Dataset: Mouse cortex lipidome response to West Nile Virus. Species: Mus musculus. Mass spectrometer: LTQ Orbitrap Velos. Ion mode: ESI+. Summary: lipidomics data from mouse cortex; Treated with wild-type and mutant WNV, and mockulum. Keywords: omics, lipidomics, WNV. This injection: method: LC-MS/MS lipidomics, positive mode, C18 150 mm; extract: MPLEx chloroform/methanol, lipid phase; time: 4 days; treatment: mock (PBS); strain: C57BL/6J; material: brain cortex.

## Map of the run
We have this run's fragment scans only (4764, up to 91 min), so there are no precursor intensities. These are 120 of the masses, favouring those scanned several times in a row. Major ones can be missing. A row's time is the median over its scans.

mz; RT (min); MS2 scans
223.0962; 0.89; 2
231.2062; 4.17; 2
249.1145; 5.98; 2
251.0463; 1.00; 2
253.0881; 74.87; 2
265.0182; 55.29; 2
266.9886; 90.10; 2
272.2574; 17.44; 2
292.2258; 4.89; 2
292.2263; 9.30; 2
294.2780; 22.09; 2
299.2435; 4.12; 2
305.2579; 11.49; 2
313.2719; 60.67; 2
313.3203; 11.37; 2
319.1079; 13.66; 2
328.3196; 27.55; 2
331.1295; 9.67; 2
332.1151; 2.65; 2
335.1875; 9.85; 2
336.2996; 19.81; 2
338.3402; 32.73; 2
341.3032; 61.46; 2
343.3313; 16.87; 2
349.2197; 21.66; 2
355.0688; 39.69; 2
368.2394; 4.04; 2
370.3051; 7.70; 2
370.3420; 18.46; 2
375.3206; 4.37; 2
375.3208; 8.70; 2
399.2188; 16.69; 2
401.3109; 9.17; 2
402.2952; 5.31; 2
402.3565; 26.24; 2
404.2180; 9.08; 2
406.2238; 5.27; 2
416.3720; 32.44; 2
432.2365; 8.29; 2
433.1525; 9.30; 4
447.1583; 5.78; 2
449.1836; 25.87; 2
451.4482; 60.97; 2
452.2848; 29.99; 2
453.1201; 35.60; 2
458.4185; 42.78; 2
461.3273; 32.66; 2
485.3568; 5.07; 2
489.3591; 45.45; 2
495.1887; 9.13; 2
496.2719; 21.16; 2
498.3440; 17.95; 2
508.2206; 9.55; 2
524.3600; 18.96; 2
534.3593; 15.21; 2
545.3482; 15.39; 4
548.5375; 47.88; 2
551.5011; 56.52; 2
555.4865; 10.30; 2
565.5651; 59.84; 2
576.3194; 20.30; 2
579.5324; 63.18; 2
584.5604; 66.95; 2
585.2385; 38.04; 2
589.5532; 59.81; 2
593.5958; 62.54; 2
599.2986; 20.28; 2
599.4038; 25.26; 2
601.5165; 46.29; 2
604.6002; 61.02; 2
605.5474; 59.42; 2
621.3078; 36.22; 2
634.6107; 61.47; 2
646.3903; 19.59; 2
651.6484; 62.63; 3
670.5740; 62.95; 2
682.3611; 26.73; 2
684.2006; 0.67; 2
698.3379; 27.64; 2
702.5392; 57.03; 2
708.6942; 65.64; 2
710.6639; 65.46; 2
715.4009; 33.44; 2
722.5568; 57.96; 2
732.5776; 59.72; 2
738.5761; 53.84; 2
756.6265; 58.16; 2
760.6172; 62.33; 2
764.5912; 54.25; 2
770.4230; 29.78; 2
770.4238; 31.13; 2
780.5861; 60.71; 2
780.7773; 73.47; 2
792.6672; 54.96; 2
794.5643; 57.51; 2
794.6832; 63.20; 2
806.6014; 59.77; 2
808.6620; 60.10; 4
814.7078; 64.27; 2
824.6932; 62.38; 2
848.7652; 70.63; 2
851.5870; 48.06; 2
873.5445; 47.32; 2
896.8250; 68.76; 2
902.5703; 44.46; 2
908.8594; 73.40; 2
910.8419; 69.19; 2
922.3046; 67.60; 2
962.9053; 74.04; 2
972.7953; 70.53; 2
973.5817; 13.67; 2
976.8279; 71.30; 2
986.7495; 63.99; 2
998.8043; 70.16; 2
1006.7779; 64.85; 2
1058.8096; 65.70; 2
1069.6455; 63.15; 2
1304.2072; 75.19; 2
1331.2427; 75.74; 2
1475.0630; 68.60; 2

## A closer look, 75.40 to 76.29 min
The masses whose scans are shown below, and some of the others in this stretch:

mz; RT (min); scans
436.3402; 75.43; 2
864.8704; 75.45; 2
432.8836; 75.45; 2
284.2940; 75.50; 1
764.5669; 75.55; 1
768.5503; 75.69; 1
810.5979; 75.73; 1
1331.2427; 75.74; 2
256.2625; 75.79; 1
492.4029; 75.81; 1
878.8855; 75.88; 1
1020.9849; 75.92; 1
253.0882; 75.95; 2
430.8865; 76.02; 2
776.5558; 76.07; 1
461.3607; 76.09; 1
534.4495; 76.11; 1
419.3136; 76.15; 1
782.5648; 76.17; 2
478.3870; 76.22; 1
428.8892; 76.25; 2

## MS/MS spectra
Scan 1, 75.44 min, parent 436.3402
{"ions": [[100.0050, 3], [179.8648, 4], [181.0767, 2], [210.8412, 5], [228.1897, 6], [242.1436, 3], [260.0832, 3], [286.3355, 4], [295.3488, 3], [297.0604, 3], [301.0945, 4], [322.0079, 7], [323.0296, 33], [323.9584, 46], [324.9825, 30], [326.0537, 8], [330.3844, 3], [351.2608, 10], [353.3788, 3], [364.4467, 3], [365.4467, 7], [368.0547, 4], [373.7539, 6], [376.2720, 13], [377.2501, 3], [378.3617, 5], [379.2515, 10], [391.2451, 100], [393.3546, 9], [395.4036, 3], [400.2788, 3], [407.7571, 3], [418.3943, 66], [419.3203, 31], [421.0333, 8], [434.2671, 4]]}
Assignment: Best ion formula, uncertain: C26H46NO4+. Some main peaks are unassigned, so the spectrum may be mixed.

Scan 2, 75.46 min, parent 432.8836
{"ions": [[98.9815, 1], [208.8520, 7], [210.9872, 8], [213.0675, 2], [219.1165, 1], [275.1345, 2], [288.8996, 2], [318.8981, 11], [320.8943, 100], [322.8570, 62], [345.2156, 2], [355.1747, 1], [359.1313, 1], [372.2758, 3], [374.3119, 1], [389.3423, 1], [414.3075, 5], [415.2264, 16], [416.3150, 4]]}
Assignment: Likely inorganic or metal-containing ion. A better scan would help confirm this.

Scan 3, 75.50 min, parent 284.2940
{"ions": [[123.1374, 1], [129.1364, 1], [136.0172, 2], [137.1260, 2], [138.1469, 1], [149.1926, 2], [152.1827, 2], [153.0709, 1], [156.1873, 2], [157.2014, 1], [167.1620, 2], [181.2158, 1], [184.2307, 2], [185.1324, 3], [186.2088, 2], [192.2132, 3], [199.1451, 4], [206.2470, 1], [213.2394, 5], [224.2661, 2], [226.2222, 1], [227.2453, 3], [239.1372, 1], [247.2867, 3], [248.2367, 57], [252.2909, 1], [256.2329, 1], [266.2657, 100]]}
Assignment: Best ion formula, uncertain: C18H38NO+.

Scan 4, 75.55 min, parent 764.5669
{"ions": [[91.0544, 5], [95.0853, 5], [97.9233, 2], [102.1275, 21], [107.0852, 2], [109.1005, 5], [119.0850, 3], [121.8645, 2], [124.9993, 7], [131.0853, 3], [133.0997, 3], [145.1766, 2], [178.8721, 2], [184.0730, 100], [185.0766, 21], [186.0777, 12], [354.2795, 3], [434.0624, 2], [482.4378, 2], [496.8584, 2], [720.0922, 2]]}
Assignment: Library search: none. No formula scored well. Low-mass fragments fit 102.1275 C6H16N+, 95.0853 C7H11+.

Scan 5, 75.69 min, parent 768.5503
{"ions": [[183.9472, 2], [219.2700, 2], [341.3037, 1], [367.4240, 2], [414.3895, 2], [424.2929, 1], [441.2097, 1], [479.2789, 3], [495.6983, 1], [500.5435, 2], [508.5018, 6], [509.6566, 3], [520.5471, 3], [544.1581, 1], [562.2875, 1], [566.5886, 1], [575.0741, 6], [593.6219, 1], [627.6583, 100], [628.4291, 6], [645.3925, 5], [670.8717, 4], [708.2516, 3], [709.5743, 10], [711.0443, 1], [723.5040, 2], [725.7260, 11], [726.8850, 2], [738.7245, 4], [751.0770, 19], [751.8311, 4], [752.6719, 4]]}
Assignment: Best ion formula, uncertain: C43H79NO8P+. Some main peaks are unassigned, so the spectrum may be mixed.

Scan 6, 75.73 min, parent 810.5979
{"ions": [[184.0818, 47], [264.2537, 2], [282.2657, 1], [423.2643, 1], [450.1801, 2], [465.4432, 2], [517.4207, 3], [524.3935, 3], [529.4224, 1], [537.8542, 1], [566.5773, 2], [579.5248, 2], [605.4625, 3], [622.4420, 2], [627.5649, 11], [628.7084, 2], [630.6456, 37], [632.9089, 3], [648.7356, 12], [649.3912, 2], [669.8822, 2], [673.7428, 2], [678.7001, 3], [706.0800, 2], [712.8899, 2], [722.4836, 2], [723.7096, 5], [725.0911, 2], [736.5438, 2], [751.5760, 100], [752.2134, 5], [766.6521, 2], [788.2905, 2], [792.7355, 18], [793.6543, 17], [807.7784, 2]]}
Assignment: Best ion formula, uncertain: C46H85NO8P+.

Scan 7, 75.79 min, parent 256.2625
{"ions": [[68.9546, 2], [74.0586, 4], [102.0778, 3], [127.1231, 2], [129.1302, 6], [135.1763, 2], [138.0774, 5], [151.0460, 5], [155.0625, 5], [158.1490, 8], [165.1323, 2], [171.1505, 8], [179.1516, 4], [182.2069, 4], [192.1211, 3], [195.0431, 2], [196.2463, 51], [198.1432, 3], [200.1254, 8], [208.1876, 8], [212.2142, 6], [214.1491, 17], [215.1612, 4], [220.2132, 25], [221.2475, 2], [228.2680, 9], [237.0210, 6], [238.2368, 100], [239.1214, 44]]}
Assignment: Best ion formula, uncertain: C16H34NO+. Some main peaks are unassigned, so the spectrum may be mixed.

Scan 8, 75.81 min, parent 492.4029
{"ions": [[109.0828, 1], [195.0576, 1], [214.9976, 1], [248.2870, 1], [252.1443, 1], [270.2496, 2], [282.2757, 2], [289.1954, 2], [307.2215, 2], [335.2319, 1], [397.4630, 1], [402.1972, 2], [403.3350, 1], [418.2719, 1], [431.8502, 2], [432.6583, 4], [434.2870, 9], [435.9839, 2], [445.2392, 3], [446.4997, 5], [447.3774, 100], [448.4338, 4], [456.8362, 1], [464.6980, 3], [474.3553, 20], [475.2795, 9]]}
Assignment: Best ion formula, uncertain: C30H54NO4+. A better scan would help confirm this. Some main peaks are unassigned, so the spectrum may be mixed.

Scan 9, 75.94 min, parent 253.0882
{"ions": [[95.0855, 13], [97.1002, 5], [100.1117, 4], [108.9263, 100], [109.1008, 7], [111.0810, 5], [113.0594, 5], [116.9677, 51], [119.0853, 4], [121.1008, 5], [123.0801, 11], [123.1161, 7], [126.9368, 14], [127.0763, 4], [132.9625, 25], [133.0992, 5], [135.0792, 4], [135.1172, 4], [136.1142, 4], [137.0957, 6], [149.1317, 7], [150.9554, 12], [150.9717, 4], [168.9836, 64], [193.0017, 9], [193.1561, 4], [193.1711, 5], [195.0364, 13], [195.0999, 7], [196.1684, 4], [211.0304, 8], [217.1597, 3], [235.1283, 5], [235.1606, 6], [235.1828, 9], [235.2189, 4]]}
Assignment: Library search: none. No formula scored well. Low-mass fragments fit 149.1317 C11H17+, 123.1161 C9H15+, 109.1008 C8H13+, 95.0855 C7H11+.

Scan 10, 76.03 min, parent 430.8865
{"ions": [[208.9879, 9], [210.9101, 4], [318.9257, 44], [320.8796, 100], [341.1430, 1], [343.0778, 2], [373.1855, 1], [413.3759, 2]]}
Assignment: Likely inorganic or metal-containing ion. A better scan would help confirm this.

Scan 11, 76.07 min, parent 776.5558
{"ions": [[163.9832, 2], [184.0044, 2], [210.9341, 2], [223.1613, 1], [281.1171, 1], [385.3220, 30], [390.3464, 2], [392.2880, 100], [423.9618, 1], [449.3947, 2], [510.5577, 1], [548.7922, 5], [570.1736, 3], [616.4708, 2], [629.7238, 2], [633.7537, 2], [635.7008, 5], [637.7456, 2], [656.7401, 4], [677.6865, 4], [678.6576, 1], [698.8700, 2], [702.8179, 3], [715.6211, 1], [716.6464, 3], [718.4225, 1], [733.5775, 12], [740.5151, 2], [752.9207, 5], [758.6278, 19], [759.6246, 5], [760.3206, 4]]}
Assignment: Best ion formula, uncertain: C45H79NO7P+. A better scan would help confirm this.

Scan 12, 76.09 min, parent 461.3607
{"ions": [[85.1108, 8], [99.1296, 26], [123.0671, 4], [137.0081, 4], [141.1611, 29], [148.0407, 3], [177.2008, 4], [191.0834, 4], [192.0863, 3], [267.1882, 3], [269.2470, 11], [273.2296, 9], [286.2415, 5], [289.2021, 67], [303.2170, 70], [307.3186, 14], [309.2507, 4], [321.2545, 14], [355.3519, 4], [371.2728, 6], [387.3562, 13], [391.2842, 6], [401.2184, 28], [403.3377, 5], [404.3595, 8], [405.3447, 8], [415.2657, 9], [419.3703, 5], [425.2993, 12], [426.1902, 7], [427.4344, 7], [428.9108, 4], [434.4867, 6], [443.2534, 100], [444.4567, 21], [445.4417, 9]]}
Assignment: Best ion formula, uncertain: C29H49O4+. A better scan would help confirm this. Some main peaks are unassigned, so the spectrum may be mixed.

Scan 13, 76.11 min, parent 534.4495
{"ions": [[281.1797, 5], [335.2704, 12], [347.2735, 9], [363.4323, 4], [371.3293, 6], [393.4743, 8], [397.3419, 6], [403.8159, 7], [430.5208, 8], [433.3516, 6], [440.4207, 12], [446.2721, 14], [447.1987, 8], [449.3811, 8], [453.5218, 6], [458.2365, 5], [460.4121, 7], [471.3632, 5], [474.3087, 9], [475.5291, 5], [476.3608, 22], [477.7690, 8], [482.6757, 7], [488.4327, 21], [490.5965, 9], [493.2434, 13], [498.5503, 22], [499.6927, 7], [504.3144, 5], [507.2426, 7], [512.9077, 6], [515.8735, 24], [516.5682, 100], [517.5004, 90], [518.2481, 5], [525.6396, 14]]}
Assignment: Best ion formula, uncertain: C33H60NO4+. A better scan would help confirm this. Some main peaks are unassigned, so the spectrum may be mixed.

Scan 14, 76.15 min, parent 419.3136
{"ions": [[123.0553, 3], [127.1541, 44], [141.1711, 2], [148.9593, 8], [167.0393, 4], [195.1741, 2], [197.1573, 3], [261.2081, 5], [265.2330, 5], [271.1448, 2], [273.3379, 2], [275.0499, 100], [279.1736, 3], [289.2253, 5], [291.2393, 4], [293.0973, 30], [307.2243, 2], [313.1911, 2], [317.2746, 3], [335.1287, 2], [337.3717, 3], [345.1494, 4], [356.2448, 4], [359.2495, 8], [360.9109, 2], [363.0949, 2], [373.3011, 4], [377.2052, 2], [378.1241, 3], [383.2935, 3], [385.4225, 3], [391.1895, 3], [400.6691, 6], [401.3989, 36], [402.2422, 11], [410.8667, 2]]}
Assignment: Best ion formula, uncertain: C26H43O4+. A better scan would help confirm this. Some main peaks are unassigned, so the spectrum may be mixed.

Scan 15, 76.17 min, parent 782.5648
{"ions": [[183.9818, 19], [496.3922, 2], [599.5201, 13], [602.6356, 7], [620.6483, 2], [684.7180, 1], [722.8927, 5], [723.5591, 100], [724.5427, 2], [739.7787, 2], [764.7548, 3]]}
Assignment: The ion is C42H82NNaO8P+. A better scan would help confirm this.

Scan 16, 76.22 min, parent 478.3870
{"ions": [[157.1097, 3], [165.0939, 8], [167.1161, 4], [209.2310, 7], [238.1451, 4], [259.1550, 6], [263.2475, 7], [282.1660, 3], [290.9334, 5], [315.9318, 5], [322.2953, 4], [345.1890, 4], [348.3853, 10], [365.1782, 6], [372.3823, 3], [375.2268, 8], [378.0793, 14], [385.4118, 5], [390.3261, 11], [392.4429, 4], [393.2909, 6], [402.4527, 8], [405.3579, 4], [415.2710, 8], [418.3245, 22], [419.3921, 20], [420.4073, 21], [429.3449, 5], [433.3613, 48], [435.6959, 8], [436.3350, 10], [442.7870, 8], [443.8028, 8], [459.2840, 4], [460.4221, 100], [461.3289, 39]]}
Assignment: Best ion formula, uncertain: C29H52NO4+. A better scan would help confirm this. Some main peaks are unassigned, so the spectrum may be mixed.

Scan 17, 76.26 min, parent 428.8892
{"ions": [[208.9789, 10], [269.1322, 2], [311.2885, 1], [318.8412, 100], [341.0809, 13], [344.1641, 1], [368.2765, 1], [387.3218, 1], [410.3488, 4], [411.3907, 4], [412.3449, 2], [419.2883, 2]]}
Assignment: The ion is C9H16Cl6O4P+. A better scan would help confirm this.

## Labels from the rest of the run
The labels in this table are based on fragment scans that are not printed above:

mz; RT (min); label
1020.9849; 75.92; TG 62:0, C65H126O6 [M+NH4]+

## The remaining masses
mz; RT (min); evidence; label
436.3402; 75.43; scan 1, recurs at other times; tentatively C26H46NO4+ (the spectrum may be mixed) (perhaps background, or a peak's tail)
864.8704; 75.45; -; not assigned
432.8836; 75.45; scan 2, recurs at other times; probably an inorganic or metal-containing ion (perhaps background, or a peak's tail)
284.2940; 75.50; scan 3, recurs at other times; tentatively C18H38NO+ (perhaps background, or a peak's tail)
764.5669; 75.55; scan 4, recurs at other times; not assigned (perhaps background, or a peak's tail)
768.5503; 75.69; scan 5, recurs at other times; tentatively C43H79NO8P+ (the spectrum may be mixed) (perhaps background, or a peak's tail)
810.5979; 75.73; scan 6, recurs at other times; tentatively C46H85NO8P+ (perhaps background, or a peak's tail)
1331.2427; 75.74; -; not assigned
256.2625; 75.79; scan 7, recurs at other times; tentatively C16H34NO+ (the spectrum may be mixed) (perhaps background, or a peak's tail)
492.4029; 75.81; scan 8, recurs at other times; tentatively C30H54NO4+ (the spectrum may be mixed) (perhaps background, or a peak's tail)
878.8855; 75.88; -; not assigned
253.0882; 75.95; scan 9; not assigned
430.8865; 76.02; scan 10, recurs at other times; probably an inorganic or metal-containing ion (perhaps background, or a peak's tail)
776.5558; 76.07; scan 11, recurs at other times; tentatively C45H79NO7P+ (perhaps background, or a peak's tail)
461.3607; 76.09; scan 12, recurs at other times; tentatively C29H49O4+ (the spectrum may be mixed) (perhaps background, or a peak's tail)
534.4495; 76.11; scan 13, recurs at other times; tentatively C33H60NO4+ (the spectrum may be mixed) (perhaps background, or a peak's tail)
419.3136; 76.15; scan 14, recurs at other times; tentatively C26H43O4+ (the spectrum may be mixed) (perhaps background, or a peak's tail)
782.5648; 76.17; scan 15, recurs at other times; probably C42H82NNaO8P+ (perhaps background, or a peak's tail)
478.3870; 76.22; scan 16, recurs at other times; tentatively C29H52NO4+ (the spectrum may be mixed) (perhaps background, or a peak's tail)
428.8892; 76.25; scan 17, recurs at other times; probably C9H16Cl6O4P+ (perhaps background, or a peak's tail)